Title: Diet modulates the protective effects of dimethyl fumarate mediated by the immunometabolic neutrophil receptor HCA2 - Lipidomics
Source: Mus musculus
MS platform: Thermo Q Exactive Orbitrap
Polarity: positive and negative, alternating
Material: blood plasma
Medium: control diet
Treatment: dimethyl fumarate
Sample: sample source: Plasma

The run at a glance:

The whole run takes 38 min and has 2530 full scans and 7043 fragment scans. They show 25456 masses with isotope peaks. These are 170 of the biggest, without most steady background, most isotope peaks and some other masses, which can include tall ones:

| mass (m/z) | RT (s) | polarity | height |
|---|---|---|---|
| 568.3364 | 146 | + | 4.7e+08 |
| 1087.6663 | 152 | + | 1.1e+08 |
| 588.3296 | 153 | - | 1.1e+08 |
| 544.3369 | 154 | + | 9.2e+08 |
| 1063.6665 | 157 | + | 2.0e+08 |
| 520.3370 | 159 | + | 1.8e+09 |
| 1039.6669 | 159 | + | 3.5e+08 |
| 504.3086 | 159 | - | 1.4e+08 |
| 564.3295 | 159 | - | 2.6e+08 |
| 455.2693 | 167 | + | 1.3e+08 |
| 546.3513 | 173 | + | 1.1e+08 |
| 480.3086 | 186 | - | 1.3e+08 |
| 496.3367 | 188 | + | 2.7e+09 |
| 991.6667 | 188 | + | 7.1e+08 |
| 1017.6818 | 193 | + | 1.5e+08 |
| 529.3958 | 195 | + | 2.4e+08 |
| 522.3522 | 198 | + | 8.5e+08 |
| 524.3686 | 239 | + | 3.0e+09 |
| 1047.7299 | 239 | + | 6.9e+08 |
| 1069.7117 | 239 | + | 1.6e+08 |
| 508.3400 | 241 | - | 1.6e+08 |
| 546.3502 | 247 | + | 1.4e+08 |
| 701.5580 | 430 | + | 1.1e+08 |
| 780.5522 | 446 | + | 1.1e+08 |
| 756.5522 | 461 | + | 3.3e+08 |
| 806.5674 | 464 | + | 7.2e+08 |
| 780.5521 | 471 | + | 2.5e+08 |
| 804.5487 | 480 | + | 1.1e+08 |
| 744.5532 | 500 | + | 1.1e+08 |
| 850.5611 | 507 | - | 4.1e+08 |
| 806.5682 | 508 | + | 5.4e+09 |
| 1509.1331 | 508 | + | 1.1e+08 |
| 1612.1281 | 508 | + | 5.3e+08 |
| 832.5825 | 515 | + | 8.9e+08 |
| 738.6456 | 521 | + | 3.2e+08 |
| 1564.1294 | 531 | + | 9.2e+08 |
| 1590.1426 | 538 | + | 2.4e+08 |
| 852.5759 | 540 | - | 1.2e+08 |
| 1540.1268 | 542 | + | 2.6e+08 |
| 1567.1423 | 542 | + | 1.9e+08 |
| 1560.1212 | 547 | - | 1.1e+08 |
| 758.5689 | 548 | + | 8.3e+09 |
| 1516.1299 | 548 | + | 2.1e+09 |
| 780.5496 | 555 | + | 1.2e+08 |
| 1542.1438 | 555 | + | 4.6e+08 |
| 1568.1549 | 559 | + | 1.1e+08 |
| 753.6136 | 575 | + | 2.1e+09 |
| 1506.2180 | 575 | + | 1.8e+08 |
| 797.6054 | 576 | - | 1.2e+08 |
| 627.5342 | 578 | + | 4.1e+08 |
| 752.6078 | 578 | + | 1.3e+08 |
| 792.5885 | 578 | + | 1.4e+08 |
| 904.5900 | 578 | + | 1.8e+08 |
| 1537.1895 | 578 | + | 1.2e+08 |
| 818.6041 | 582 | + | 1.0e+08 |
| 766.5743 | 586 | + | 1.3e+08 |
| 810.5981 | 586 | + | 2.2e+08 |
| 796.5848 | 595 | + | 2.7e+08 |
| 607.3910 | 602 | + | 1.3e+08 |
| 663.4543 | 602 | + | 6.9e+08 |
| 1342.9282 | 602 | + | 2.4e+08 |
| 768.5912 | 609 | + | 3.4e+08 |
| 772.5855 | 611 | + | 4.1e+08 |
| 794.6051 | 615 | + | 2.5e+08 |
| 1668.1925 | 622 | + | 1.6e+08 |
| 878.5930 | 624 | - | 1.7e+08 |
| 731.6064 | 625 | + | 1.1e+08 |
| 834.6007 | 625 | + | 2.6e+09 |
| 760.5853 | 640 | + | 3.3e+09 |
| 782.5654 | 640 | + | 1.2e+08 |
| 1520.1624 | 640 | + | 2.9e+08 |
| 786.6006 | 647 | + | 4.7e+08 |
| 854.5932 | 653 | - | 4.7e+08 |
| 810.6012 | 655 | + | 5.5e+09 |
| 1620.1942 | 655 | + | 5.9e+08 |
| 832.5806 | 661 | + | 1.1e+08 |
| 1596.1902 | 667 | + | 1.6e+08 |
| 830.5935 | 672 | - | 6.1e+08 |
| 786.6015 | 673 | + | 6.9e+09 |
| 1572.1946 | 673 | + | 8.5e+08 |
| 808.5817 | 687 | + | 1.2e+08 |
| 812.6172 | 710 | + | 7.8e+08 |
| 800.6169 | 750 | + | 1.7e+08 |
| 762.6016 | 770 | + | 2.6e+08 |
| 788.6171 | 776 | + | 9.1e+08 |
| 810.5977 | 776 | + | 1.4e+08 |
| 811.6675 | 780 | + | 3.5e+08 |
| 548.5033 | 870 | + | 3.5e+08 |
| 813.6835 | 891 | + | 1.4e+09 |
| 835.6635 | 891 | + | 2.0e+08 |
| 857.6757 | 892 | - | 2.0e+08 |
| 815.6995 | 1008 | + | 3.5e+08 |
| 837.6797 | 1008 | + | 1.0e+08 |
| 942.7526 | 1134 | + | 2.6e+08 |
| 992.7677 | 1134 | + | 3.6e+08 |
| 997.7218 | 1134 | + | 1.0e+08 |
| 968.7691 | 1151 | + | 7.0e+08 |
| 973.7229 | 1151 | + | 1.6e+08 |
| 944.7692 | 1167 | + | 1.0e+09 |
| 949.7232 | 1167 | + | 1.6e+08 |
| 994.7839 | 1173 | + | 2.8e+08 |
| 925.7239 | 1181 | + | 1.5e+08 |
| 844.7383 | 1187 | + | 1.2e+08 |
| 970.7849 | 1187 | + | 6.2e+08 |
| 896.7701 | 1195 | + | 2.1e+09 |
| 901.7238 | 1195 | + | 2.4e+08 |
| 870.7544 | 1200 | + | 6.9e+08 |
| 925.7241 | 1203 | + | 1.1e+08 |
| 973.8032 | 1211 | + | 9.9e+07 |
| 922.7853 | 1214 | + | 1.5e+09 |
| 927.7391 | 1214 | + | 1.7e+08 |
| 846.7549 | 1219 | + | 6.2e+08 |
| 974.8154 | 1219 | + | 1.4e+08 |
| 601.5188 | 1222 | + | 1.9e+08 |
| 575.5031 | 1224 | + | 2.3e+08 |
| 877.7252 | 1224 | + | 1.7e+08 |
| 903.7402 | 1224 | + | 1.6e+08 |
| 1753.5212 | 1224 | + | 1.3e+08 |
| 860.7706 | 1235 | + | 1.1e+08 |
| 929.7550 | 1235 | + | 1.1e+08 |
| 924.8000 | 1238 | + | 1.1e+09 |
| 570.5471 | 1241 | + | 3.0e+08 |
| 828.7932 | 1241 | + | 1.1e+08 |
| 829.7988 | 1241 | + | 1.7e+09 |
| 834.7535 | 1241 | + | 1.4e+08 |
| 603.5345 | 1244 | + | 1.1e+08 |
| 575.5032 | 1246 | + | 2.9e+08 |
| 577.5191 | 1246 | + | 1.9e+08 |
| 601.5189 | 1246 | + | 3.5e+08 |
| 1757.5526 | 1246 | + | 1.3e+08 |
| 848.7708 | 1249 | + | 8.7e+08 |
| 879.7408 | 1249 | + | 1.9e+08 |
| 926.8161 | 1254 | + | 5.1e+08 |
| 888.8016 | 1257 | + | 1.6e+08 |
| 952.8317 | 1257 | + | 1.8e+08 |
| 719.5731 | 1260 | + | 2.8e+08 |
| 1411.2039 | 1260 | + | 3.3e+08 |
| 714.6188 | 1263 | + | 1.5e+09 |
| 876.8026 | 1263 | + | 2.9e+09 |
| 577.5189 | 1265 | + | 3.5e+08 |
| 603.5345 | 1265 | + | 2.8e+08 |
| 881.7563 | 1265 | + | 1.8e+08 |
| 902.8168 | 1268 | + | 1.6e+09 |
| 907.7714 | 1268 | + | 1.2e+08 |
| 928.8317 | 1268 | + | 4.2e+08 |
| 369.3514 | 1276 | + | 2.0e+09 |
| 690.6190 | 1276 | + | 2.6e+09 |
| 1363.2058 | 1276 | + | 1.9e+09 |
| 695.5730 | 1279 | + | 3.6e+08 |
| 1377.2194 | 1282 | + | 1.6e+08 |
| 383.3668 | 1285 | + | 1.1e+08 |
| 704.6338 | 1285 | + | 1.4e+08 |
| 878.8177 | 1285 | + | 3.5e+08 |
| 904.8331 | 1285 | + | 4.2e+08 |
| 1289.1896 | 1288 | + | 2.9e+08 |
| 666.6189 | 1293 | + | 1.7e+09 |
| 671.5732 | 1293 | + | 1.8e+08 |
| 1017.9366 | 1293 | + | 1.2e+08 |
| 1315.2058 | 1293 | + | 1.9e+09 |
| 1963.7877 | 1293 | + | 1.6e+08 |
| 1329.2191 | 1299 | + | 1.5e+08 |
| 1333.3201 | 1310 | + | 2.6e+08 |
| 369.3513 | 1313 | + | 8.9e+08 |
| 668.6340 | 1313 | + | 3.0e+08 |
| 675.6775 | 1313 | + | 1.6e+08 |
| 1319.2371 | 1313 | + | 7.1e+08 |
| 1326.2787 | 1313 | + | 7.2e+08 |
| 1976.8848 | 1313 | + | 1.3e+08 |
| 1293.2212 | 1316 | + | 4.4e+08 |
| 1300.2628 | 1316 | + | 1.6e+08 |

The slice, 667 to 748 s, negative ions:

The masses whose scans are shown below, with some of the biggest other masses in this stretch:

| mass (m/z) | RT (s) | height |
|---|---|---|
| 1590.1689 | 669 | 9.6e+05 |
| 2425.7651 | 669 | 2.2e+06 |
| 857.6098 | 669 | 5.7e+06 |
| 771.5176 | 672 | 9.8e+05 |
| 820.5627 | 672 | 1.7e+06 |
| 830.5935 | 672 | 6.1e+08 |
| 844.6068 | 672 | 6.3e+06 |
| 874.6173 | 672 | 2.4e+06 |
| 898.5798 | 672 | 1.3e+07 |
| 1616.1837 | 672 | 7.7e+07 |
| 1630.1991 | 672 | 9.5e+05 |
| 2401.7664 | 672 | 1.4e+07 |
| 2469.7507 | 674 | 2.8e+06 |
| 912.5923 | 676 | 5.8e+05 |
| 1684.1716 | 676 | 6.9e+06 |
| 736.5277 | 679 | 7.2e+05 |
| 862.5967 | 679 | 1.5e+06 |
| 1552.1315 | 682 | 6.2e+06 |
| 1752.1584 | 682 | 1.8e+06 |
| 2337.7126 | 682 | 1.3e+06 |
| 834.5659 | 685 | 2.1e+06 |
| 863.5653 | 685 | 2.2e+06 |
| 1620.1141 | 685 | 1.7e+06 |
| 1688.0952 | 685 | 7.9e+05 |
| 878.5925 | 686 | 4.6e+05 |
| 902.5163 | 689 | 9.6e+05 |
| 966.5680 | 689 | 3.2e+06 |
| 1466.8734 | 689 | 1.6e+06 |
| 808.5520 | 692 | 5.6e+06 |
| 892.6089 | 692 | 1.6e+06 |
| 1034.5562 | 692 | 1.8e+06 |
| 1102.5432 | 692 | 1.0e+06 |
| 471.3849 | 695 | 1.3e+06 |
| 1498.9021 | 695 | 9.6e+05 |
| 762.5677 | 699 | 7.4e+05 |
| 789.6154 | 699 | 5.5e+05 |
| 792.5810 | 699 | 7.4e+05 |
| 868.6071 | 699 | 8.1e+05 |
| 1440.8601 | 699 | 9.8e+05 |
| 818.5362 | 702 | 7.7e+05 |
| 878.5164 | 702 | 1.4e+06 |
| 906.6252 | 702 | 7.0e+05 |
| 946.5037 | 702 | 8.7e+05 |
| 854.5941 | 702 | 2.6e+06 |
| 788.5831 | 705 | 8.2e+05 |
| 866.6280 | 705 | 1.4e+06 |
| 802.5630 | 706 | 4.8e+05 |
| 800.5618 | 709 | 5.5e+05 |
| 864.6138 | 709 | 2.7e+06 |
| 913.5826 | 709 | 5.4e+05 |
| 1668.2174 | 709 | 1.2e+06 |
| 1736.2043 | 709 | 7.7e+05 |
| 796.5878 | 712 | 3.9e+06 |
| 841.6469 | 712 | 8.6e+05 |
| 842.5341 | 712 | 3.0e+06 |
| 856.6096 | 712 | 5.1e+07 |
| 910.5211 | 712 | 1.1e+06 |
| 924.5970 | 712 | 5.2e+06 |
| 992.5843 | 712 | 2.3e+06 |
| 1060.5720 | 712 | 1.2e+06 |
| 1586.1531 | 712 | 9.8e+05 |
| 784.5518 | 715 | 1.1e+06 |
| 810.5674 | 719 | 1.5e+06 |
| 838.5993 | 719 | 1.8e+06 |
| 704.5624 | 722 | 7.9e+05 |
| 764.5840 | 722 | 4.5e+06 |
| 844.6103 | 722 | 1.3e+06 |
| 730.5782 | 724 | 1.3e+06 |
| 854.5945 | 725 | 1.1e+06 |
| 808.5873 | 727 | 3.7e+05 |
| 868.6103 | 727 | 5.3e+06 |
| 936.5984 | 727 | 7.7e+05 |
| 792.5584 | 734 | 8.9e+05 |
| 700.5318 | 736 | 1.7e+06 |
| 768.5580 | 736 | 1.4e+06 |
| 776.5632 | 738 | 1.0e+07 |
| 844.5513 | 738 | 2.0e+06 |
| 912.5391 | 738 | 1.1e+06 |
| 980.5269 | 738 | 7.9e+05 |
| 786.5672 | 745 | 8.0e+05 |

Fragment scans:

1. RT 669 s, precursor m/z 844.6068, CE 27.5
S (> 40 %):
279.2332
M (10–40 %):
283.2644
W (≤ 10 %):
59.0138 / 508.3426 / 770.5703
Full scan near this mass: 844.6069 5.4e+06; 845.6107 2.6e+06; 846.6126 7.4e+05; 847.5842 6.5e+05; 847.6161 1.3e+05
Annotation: Level 3: PC 18:0_18:2 | C44H84NO8P | [M+CH3COO]-. Chain lengths come from the fragments; sn-positions and double-bond positions are open.
Assigned peaks: 770.5703 C43H81NO8P-; 508.3426 C25H51NO7P-; 283.2644 C18H35O2-; 279.2332 C18H31O2-; 59.0138 C2H3O2-

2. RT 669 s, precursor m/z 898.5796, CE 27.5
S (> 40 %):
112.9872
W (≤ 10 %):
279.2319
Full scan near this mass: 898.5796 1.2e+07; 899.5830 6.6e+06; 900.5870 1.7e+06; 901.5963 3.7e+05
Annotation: Elutes with scan 1, and the two masses fit one molecule, C44H84NO8P, as [M+CH3COO]- there and [M+CF3COO]- here. Without that clue: Ion formula C46H86NNaO12P-; adduct and structure open. This ion alone may not settle the call. (p = 0.98).
Assigned peaks: 112.9872 C2H2NaO4-

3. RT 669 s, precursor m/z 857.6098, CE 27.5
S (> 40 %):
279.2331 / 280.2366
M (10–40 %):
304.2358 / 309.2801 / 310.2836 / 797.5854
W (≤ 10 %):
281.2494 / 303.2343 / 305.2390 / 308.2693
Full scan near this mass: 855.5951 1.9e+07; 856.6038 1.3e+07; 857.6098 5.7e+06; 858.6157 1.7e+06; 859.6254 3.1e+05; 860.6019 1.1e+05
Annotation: Probably PC 38:3, C46H86NO8P, as [M+HCOO]-. The selected precursor is its M+1 isotope peak. (p = 0.85)

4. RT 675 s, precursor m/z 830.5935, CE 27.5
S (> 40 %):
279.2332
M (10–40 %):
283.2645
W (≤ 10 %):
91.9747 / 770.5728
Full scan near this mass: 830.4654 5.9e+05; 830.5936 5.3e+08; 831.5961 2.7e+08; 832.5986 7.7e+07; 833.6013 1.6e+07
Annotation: Appears at about the same time as scan 1, and together they fit one molecule, C44H84NO8P, as [M+CH3COO]- there and [M+HCOO]- here. Level 3: PC 18:0_18:2 | C44H84NO8P | [M+HCOO]-. Double-bond positions are not determined.
Assigned peaks: 770.5728 C43H81NO8P-; 283.2645 C18H35O2-; 279.2332 C18H31O2-

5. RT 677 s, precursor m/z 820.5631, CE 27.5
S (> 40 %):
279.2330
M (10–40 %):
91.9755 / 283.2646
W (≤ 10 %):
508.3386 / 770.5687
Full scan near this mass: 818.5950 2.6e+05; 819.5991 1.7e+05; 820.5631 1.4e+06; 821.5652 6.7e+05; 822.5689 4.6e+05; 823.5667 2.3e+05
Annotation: Comes out with scan 1, and together they fit one molecule, C44H84NO8P, as [M+CH3COO]- there and [M+Cl]- here. A weak lead: PC 36:2, C44H84NO8P, [M+Cl]-. (p = 0.67).
Assigned peaks: 283.2646 C18H35O2-; 279.2330 C18H31O2-

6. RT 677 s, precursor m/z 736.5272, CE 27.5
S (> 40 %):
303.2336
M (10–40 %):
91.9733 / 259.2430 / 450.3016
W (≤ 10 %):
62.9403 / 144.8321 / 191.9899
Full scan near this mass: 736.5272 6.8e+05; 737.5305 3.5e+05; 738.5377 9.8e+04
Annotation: Best ion formula, uncertain: C42H75NO7P-.
Assigned peaks: 450.3016 C22H45NO6P-; 303.2336 C20H31O2-; 259.2430 C19H31-

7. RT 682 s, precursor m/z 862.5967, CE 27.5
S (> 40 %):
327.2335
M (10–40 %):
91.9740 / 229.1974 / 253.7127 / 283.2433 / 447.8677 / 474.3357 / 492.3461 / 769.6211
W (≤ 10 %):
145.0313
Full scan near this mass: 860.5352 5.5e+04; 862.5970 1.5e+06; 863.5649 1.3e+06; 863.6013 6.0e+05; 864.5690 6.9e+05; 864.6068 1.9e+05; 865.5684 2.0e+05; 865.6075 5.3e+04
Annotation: [M+HCOO]- of PC O-40:7, C48H84NO7P. (p = 0.92).
Assigned peaks: 492.3461 C25H51NO6P-; 474.3357 C25H49NO5P-; 283.2433 C21H31-; 229.1974 C17H25-

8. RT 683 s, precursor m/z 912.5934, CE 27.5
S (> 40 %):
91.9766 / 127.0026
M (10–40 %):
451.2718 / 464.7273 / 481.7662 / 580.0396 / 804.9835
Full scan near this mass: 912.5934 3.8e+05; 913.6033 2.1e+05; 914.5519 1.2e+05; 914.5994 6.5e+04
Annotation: Best ion formula, uncertain: C47H88NNaO12P-. This ion alone may not settle the call. (p = 0.76).
Assigned peaks: 127.0026 C3H4NaO4-

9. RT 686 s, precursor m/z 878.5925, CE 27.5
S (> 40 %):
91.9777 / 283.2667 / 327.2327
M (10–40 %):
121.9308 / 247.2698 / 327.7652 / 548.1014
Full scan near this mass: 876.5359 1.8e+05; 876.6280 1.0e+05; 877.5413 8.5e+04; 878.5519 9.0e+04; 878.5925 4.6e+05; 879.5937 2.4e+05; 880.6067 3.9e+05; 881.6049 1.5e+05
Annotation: Best ion formula, uncertain: C49H85NO10P-. Much of the strong signal is not assigned to this ion.

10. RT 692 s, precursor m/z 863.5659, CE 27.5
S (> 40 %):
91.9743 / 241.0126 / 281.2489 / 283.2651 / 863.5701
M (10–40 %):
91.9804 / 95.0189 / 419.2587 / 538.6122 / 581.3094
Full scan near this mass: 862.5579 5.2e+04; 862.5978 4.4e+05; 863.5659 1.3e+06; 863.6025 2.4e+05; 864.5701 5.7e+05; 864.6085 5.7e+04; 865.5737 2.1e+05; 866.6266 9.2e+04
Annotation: [M-H]- of PI 18:0_18:1, C45H85O13P (rule-based lipid annotation). Chain lengths come from the fragments; sn-positions and double-bond positions are open.
Assigned peaks: 863.5701 precursor; 581.3094 C27H50O11P-; 283.2651 C18H35O2-; 281.2489 C18H33O2-; 241.0126 C6H10O8P-

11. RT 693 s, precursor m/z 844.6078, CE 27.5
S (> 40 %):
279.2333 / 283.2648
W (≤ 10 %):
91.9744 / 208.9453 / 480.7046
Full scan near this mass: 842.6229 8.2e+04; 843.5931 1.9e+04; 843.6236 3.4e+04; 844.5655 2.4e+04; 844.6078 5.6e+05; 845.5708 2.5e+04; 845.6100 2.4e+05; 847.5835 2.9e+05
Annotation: Ion formula C46H87NO10P-; adduct and structure open. (p = 1.00). Likely class: Glycerophospholipids.
Assigned peaks: 283.2648 C18H35O2-; 279.2333 C18H31O2-

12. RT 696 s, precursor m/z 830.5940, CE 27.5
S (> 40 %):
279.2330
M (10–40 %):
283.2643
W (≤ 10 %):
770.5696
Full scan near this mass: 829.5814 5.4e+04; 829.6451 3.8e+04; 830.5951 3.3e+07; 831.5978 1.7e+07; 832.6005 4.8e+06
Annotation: This mass peaks at the same time as that of scan 1, and the two masses fit one molecule, C44H84NO8P, as [M+CH3COO]- there and [M+HCOO]- here. Level 3: PC 18:0_18:2 | C44H84NO8P | [M+HCOO]-. Chain lengths come from the fragments; sn-positions and double-bond positions are open.
Assigned peaks: 770.5696 C43H81NO8P-; 283.2643 C18H35O2-; 279.2330 C18H31O2-

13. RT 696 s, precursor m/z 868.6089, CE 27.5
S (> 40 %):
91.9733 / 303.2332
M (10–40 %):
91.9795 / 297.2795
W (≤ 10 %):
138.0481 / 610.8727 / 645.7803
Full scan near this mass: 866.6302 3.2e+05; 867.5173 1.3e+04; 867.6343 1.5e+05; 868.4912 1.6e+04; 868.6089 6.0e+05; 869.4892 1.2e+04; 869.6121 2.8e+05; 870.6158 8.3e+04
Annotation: Likely formula C47H86NO8P ([M+HCOO]-, ion C48H87NO10P-). (p = 0.94). Likely class: Glycerophospholipids.
Assigned peaks: 303.2332 C20H31O2-; 297.2795 C19H37O2-

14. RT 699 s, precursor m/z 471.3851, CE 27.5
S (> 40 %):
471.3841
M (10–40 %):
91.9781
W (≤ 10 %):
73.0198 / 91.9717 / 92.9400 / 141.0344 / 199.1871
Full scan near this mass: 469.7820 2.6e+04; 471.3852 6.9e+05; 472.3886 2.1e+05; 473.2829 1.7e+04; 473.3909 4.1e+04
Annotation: Best ion formula, uncertain: C31H51O3-. A better scan would help confirm this.

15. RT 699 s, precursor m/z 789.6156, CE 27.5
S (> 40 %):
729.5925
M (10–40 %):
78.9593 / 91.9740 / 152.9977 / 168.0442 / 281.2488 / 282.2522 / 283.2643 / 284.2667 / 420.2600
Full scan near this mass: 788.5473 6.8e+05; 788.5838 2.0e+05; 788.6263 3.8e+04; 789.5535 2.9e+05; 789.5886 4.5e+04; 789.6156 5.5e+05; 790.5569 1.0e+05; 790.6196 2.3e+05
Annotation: Fragments are those of a sphingomyelin. Mass fits SM 37:1;O2, C42H85N2O6P, as [M+HCOO]-.
Assigned peaks: 729.5925 C41H82N2O6P-; 283.2643 C18H35O2-; 281.2488 C18H33O2-; 168.0442 C4H11NO4P-; 78.9593 O3P-

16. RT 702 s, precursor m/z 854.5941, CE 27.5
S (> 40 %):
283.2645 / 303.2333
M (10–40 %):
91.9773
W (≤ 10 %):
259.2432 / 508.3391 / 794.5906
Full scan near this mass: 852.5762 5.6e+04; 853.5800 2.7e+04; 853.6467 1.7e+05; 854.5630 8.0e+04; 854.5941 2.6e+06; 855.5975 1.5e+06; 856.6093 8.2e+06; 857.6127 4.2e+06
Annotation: [M+HCOO]- of PC 38:4, C46H84NO8P. (p = 0.96).
Assigned peaks: 508.3391 C25H51NO7P-; 303.2333 C20H31O2-; 283.2645 C18H35O2-; 259.2432 C19H31-

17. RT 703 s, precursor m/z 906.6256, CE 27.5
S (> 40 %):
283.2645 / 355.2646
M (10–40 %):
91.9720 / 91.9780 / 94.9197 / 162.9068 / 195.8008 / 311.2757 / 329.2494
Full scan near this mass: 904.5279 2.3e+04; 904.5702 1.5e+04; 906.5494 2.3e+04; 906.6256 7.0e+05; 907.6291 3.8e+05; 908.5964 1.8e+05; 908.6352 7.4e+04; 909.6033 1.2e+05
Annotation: A weak lead: PC 42:6, C50H88NO8P, [M+HCOO]-. (p = 0.65).
Assigned peaks: 329.2494 C22H33O2-; 311.2757 C23H35-; 283.2645 C18H35O2-

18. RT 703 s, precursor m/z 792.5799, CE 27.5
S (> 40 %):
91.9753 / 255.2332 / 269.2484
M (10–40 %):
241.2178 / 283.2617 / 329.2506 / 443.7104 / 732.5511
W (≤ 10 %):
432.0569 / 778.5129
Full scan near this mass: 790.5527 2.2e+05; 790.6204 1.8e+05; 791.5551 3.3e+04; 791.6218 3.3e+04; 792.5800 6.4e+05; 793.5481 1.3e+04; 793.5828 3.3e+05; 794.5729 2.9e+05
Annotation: phosphatidylcholine; PC 16:0_17:0; C41H82NO8P; [M+HCOO]-.
Assigned peaks: 329.2506 C22H33O2-; 269.2484 C17H33O2-; 255.2332 C16H31O2-; 241.2178 C15H29O2-

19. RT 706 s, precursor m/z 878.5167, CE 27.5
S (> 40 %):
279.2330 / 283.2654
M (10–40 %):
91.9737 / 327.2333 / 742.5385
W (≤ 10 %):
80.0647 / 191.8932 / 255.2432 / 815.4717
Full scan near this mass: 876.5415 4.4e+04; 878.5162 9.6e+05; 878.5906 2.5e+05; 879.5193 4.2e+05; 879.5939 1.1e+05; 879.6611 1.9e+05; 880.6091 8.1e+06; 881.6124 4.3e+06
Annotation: Best ion formula, uncertain: C45H78NNaO12P-. This ion alone may not settle the call. (p = 0.67).
Assigned peaks: 283.2654 C18H35O2-

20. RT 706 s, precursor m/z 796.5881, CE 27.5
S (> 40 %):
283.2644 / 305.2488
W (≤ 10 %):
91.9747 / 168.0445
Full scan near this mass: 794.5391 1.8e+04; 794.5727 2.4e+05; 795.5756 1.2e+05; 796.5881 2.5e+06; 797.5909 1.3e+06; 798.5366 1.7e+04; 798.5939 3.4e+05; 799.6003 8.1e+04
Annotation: Likely formula C45H84NO8P ([M-H]-, ion C45H83NO8P-). (p = 1.00). Likely class: Glycerophospholipids.
Structure candidates for C45H84NO8P [M-H]-, most likely first: CCCCCCCCC=CCC=CCC=CCCCC(=O)OC(COC(=O)CCCCCCCCCCCCCCCCC)COP(=O)(O)OCCN(C)C: 0.22; CCCCCCCCC=CCC=CCC=CCCCC(=O)OCC(COP(=O)(O)OCCN(C)C)OC(=O)CCCCCCCCCCCCCCCCC: 0.06; something else: 0.72
Assigned peaks: 305.2488 C20H33O2-; 283.2644 C18H35O2-; 168.0445 C4H11NO4P-

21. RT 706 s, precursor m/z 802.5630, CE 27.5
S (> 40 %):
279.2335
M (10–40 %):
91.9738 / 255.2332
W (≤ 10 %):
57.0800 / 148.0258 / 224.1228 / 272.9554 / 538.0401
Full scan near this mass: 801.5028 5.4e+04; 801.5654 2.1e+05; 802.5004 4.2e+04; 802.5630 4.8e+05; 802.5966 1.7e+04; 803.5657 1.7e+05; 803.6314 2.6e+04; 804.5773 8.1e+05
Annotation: A weak lead: PC 34:2, C42H80NO8P, [M+HCOO]-. (p = 0.51).
Assigned peaks: 279.2335 C18H31O2-; 255.2332 C16H31O2-; 148.0258 C4H6NO5-

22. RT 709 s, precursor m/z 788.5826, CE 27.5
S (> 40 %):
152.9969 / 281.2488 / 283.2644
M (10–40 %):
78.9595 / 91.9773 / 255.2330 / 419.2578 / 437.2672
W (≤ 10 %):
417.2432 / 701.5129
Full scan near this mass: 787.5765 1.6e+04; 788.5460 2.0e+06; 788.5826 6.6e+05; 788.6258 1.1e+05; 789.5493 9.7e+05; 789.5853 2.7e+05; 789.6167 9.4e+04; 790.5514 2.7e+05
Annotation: Likely formula C43H84NO9P ([M-H]-, ion C43H83NO9P-). (p = 0.80) Likely class: Glycerophospholipids. The spectrum may be mixed.
Assigned peaks: 701.5129 C39H74O8P-; 437.2672 C21H42O7P-; 283.2644 C18H35O2-; 281.2488 C18H33O2-; 255.2330 C16H31O2-; 152.9969 C3H6O5P-; 78.9595 O3P-

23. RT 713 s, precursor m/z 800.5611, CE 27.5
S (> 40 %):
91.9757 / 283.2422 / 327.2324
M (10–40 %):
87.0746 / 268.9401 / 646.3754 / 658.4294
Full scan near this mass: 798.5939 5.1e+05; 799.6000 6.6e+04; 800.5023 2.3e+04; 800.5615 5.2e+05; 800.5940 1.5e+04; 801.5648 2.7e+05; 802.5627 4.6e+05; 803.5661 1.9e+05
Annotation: Best ion formula, uncertain: C47H79NO7P-. A better scan would help confirm this.

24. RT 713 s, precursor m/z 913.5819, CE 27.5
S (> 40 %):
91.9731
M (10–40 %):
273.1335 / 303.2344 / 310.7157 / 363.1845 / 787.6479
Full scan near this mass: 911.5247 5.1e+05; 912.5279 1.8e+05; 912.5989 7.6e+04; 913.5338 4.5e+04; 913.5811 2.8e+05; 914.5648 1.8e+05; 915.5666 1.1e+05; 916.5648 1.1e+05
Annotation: Ion formula C49H86O13P-; adduct and structure open. A better scan would help confirm this. Much of the strong signal is not assigned to this ion.

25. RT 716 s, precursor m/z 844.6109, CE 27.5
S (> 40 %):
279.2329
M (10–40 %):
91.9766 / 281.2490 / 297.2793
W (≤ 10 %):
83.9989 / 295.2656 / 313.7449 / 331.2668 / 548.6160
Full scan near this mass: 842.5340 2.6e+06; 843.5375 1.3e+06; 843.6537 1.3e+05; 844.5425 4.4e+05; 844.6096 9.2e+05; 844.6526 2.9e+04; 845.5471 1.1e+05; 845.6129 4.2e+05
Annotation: Best ion formula, uncertain: C46H87NO10P-. (p = 0.66).
Assigned peaks: 548.6160 C38H78N-; 331.2668 C22H35O2-; 297.2793 C19H37O2-; 295.2656 C19H35O2-; 281.2490 C18H33O2-; 279.2329 C18H31O2-

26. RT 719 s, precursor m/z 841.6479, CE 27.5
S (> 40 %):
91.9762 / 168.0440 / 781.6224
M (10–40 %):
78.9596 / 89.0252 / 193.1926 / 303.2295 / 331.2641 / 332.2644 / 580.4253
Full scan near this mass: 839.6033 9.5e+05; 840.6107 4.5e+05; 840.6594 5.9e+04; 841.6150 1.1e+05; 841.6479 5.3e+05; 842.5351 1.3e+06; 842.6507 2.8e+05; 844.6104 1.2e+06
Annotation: Ion formula C47H90N2O8P-; adduct and structure open. (p = 0.90). Likely class: Sphingolipids.
Assigned peaks: 781.6224 C45H86N2O6P-; 331.2641 C22H35O2-; 303.2295 C15H31N2O4-; 168.0440 C4H11NO4P-; 89.0252 C3H5O3-; 78.9596 O3P-

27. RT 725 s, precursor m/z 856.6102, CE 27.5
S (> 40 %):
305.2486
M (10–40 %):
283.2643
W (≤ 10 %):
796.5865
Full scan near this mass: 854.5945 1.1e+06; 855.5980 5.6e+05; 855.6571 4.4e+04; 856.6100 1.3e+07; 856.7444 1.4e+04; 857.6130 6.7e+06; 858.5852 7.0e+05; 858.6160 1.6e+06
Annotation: The fragments point to phosphatidylcholine: PC 18:0_20:3, C46H86NO8P, [M+HCOO]-.
Assigned peaks: 796.5865 C45H83NO8P-; 305.2486 C20H33O2-; 283.2643 C18H35O2-

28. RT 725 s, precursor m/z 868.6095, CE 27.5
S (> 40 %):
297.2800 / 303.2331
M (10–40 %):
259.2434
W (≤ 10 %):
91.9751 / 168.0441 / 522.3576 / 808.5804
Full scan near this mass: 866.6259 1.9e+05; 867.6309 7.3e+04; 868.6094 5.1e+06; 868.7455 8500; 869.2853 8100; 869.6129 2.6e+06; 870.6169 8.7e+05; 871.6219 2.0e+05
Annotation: The fragments point to phosphatidylcholine: PC 19:0_20:4, C47H86NO8P, [M+HCOO]-. Chain lengths come from the fragments; sn-positions and double-bond positions are open.
Assigned peaks: 522.3576 C26H53NO7P-; 303.2331 C20H31O2-; 297.2800 C19H37O2-; 259.2434 C19H31-; 168.0441 C4H11NO4P-

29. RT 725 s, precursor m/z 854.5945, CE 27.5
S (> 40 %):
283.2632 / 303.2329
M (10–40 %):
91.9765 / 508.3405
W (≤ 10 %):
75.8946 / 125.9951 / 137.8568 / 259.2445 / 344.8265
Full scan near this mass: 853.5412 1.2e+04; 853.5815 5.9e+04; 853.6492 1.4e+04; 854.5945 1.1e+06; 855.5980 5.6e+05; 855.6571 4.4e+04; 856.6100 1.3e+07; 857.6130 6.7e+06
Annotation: Ion formula C47H85NO10P-; adduct and structure open. (p = 1.00). Likely class: Glycerophospholipids.
Assigned peaks: 508.3405 C25H51NO7P-; 303.2329 C20H31O2-; 283.2632 C18H35O2-; 259.2445 C19H31-

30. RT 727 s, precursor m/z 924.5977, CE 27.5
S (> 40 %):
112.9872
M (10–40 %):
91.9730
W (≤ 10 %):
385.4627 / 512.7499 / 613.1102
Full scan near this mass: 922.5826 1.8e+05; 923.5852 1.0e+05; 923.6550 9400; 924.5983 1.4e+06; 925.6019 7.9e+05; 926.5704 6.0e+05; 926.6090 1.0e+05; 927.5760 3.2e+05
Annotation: Appears at about the same time as scan 27, and together they fit one molecule, C46H86NO8P, as [M+HCOO]- there and [M+HCOO+HCOONa]- here. That would make the ion C48H88NNaO12P-.
Assigned peaks: 112.9872 C2H2NaO4-

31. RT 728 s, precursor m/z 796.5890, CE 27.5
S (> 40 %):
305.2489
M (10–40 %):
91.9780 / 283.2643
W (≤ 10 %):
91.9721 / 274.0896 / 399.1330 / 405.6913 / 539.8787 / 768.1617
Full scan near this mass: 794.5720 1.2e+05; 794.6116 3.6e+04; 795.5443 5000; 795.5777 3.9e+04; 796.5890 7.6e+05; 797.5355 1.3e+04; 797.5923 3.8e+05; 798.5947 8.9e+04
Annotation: Likely formula C45H84NO8P ([M-H]-, ion C45H83NO8P-). (p = 0.97). Likely class: Glycerophospholipids.
Structure candidates for C45H84NO8P [M-H]-, most likely first: CCCCCCCCC=CCC=CCC=CCCCC(=O)OC(COC(=O)CCCCCCCCCCCCCCCCC)COP(=O)(O)OCCN(C)C: 0.22; CCCCCCCCC=CCC=CCC=CCCCC(=O)OCC(COP(=O)(O)OCCN(C)C)OC(=O)CCCCCCCCCCCCCCCCC: 0.06; something else: 0.72
Assigned peaks: 305.2489 C20H33O2-; 283.2643 C18H35O2-; 274.0896 C18H12NO2-

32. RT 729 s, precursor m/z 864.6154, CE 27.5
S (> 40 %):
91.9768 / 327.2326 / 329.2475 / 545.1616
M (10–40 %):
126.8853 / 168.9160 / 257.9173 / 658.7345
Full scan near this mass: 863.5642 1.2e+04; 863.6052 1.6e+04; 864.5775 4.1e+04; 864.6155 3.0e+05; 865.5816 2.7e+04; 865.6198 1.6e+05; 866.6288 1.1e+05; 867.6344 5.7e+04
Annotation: A weak lead: PC O-40:6, C48H86NO7P, [M+HCOO]-. Much of the strong signal is not assigned to this ion.

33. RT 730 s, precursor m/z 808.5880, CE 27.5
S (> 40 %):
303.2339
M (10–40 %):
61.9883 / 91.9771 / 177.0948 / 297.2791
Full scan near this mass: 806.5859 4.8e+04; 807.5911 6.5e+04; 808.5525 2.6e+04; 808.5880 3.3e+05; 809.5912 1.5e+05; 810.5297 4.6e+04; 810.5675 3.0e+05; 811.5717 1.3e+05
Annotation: Best ion formula, uncertain: C46H83NO8P-. (p = 0.83). Likely class: Glycerophospholipids.
Assigned peaks: 303.2339 C20H31O2-; 297.2791 C19H37O2-

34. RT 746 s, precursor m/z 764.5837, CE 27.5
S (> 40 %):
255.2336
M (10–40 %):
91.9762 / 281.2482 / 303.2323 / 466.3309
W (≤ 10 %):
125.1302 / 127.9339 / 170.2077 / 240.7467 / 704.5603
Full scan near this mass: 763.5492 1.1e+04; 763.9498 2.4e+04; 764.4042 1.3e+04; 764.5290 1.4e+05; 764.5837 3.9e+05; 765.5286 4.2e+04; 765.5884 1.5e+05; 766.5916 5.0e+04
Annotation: Ion formula C41H83NO9P-; adduct and structure open. A better scan would help confirm this. (p = 0.96).
Assigned peaks: 704.5603 C39H79NO7P-; 466.3309 C23H49NO6P-; 303.2323 C20H31O2-; 281.2482 C18H33O2-; 255.2336 C16H31O2-

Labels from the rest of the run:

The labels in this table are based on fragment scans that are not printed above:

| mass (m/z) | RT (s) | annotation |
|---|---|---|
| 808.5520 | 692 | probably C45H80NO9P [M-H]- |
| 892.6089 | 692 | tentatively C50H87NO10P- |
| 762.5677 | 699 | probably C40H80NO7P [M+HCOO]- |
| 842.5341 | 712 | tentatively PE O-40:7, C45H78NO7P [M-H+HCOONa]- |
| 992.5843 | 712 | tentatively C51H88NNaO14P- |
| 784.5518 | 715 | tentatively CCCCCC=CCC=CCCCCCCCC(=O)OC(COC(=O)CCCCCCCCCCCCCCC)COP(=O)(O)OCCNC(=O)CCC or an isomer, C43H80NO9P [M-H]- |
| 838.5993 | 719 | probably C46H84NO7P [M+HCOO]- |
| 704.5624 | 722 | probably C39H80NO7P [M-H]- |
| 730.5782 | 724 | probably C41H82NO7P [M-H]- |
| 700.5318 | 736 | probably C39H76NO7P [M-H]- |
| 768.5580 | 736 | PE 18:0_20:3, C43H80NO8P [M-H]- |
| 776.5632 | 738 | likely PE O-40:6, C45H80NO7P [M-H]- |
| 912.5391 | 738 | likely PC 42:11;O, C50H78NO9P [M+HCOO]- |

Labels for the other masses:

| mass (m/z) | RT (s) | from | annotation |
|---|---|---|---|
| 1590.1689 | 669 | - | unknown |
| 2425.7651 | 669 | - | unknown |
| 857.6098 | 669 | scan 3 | perhaps an isotope peak of C47H87NO10P- |
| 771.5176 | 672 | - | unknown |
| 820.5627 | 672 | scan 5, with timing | probably [M+Cl]- of the molecule that gives 830.5935 (PC 18:0_18:2) |
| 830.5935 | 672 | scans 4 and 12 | PC 18:0_18:2, C44H84NO8P [M+HCOO]- |
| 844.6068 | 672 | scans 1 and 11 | PC 18:0_18:2, C44H84NO8P [M+CH3COO]- |
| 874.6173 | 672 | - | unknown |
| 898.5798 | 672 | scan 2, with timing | probably [M+HCOO+HCOONa]- of the molecule that gives 830.5935 (PC 18:0_18:2) |
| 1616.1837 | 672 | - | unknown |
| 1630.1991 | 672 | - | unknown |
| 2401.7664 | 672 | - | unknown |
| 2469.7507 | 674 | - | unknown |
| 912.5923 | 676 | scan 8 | tentatively C47H88NNaO12P- |
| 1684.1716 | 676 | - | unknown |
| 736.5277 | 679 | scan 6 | tentatively C42H75NO7P- |
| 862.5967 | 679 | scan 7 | PC O-40:7, C48H84NO7P [M+HCOO]- |
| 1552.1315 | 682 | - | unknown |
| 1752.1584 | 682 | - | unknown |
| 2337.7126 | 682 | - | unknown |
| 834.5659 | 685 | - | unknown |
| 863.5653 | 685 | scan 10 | PI 18:0_18:1, C45H85O13P [M-H]- |
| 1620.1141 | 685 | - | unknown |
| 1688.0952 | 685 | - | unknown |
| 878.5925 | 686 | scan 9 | tentatively C49H85NO10P- (the spectrum may be mixed) |
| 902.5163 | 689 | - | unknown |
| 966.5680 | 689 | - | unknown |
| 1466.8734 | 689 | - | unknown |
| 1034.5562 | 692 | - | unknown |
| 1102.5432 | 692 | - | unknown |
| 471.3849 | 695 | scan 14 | tentatively C31H51O3- |
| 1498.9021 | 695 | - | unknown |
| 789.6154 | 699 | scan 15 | SM 37:1;O2, C42H85N2O6P [M+HCOO]- |
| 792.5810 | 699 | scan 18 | PC 16:0_17:0, C41H82NO8P [M+HCOO]- |
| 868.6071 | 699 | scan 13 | probably C47H86NO8P [M+HCOO]- |
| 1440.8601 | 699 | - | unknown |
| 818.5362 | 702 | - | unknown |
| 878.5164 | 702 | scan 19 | tentatively C45H78NNaO12P- |
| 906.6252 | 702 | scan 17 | tentatively PC 42:6, C50H88NO8P [M+HCOO]- |
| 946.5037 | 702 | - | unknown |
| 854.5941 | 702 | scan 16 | PC 38:4, C46H84NO8P [M+HCOO]- |
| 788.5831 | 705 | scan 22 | probably C43H84NO9P [M-H]- (the spectrum may be mixed) |
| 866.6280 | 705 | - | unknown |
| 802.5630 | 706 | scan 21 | tentatively PC 34:2, C42H80NO8P [M+HCOO]- |
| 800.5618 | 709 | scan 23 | tentatively C47H79NO7P- |
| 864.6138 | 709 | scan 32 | tentatively PC O-40:6, C48H86NO7P [M+HCOO]- (the spectrum may be mixed) |
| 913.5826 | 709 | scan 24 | probably C49H86O13P- (the spectrum may be mixed) |
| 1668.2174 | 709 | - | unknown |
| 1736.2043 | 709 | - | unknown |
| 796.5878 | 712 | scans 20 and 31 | probably C45H84NO8P [M-H]- |
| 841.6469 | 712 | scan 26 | C47H90N2O8P- |
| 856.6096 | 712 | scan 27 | PC 18:0_20:3, C46H86NO8P [M+HCOO]- |
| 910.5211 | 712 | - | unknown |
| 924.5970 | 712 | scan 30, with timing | probably [M+HCOO+HCOONa]- of the molecule that gives 856.6096 (PC 18:0_20:3) |
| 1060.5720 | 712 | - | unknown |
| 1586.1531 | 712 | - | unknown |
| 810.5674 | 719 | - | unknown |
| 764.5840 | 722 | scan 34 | probably C41H83NO9P- |
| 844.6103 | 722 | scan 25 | tentatively C46H87NO10P- |
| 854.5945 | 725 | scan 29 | C47H85NO10P- |
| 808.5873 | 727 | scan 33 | tentatively C46H83NO8P- |
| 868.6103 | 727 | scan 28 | PC 19:0_20:4, C47H86NO8P [M+HCOO]- |
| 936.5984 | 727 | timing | probably [M+HCOO+HCOONa]- of the molecule that gives 868.6103 (PC 19:0_20:4) |
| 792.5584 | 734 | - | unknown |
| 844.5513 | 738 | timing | probably [M-H+HCOONa]- of the molecule that gives 776.5632 (likely PE O-40:6) |
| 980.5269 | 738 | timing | probably [M+HCOO+HCOONa]- of the molecule that gives 912.5391 (likely PC 42:11;O) |
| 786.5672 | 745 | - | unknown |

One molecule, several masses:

- At 672 s, 3 masses probably come from one molecule, PC 18:0_18:2 (C44H84NO8P): 830.5935 [M+HCOO]-, 820.5627 [M+Cl]- and 898.5798 [M+HCOO+HCOONa]-.
- At 712 s, 2 masses probably come from one molecule, PC 18:0_20:3 (C46H86NO8P): 856.6096 [M+HCOO]- and 924.5970 [M+HCOO+HCOONa]-.
- At 727 s, 2 masses probably come from one molecule, PC 19:0_20:4 (C47H86NO8P): 868.6103 [M+HCOO]- and 936.5984 [M+HCOO+HCOONa]-.
- At 738 s, 2 masses probably come from one molecule, likely PE O-40:6 (C45H80NO7P): 776.5632 [M-H]- and 844.5513 [M-H+HCOONa]-.
- At 738 s, 2 masses probably come from one molecule, likely PC 42:11;O (C50H78NO9P): 912.5391 [M+HCOO]- and 980.5269 [M+HCOO+HCOONa]-.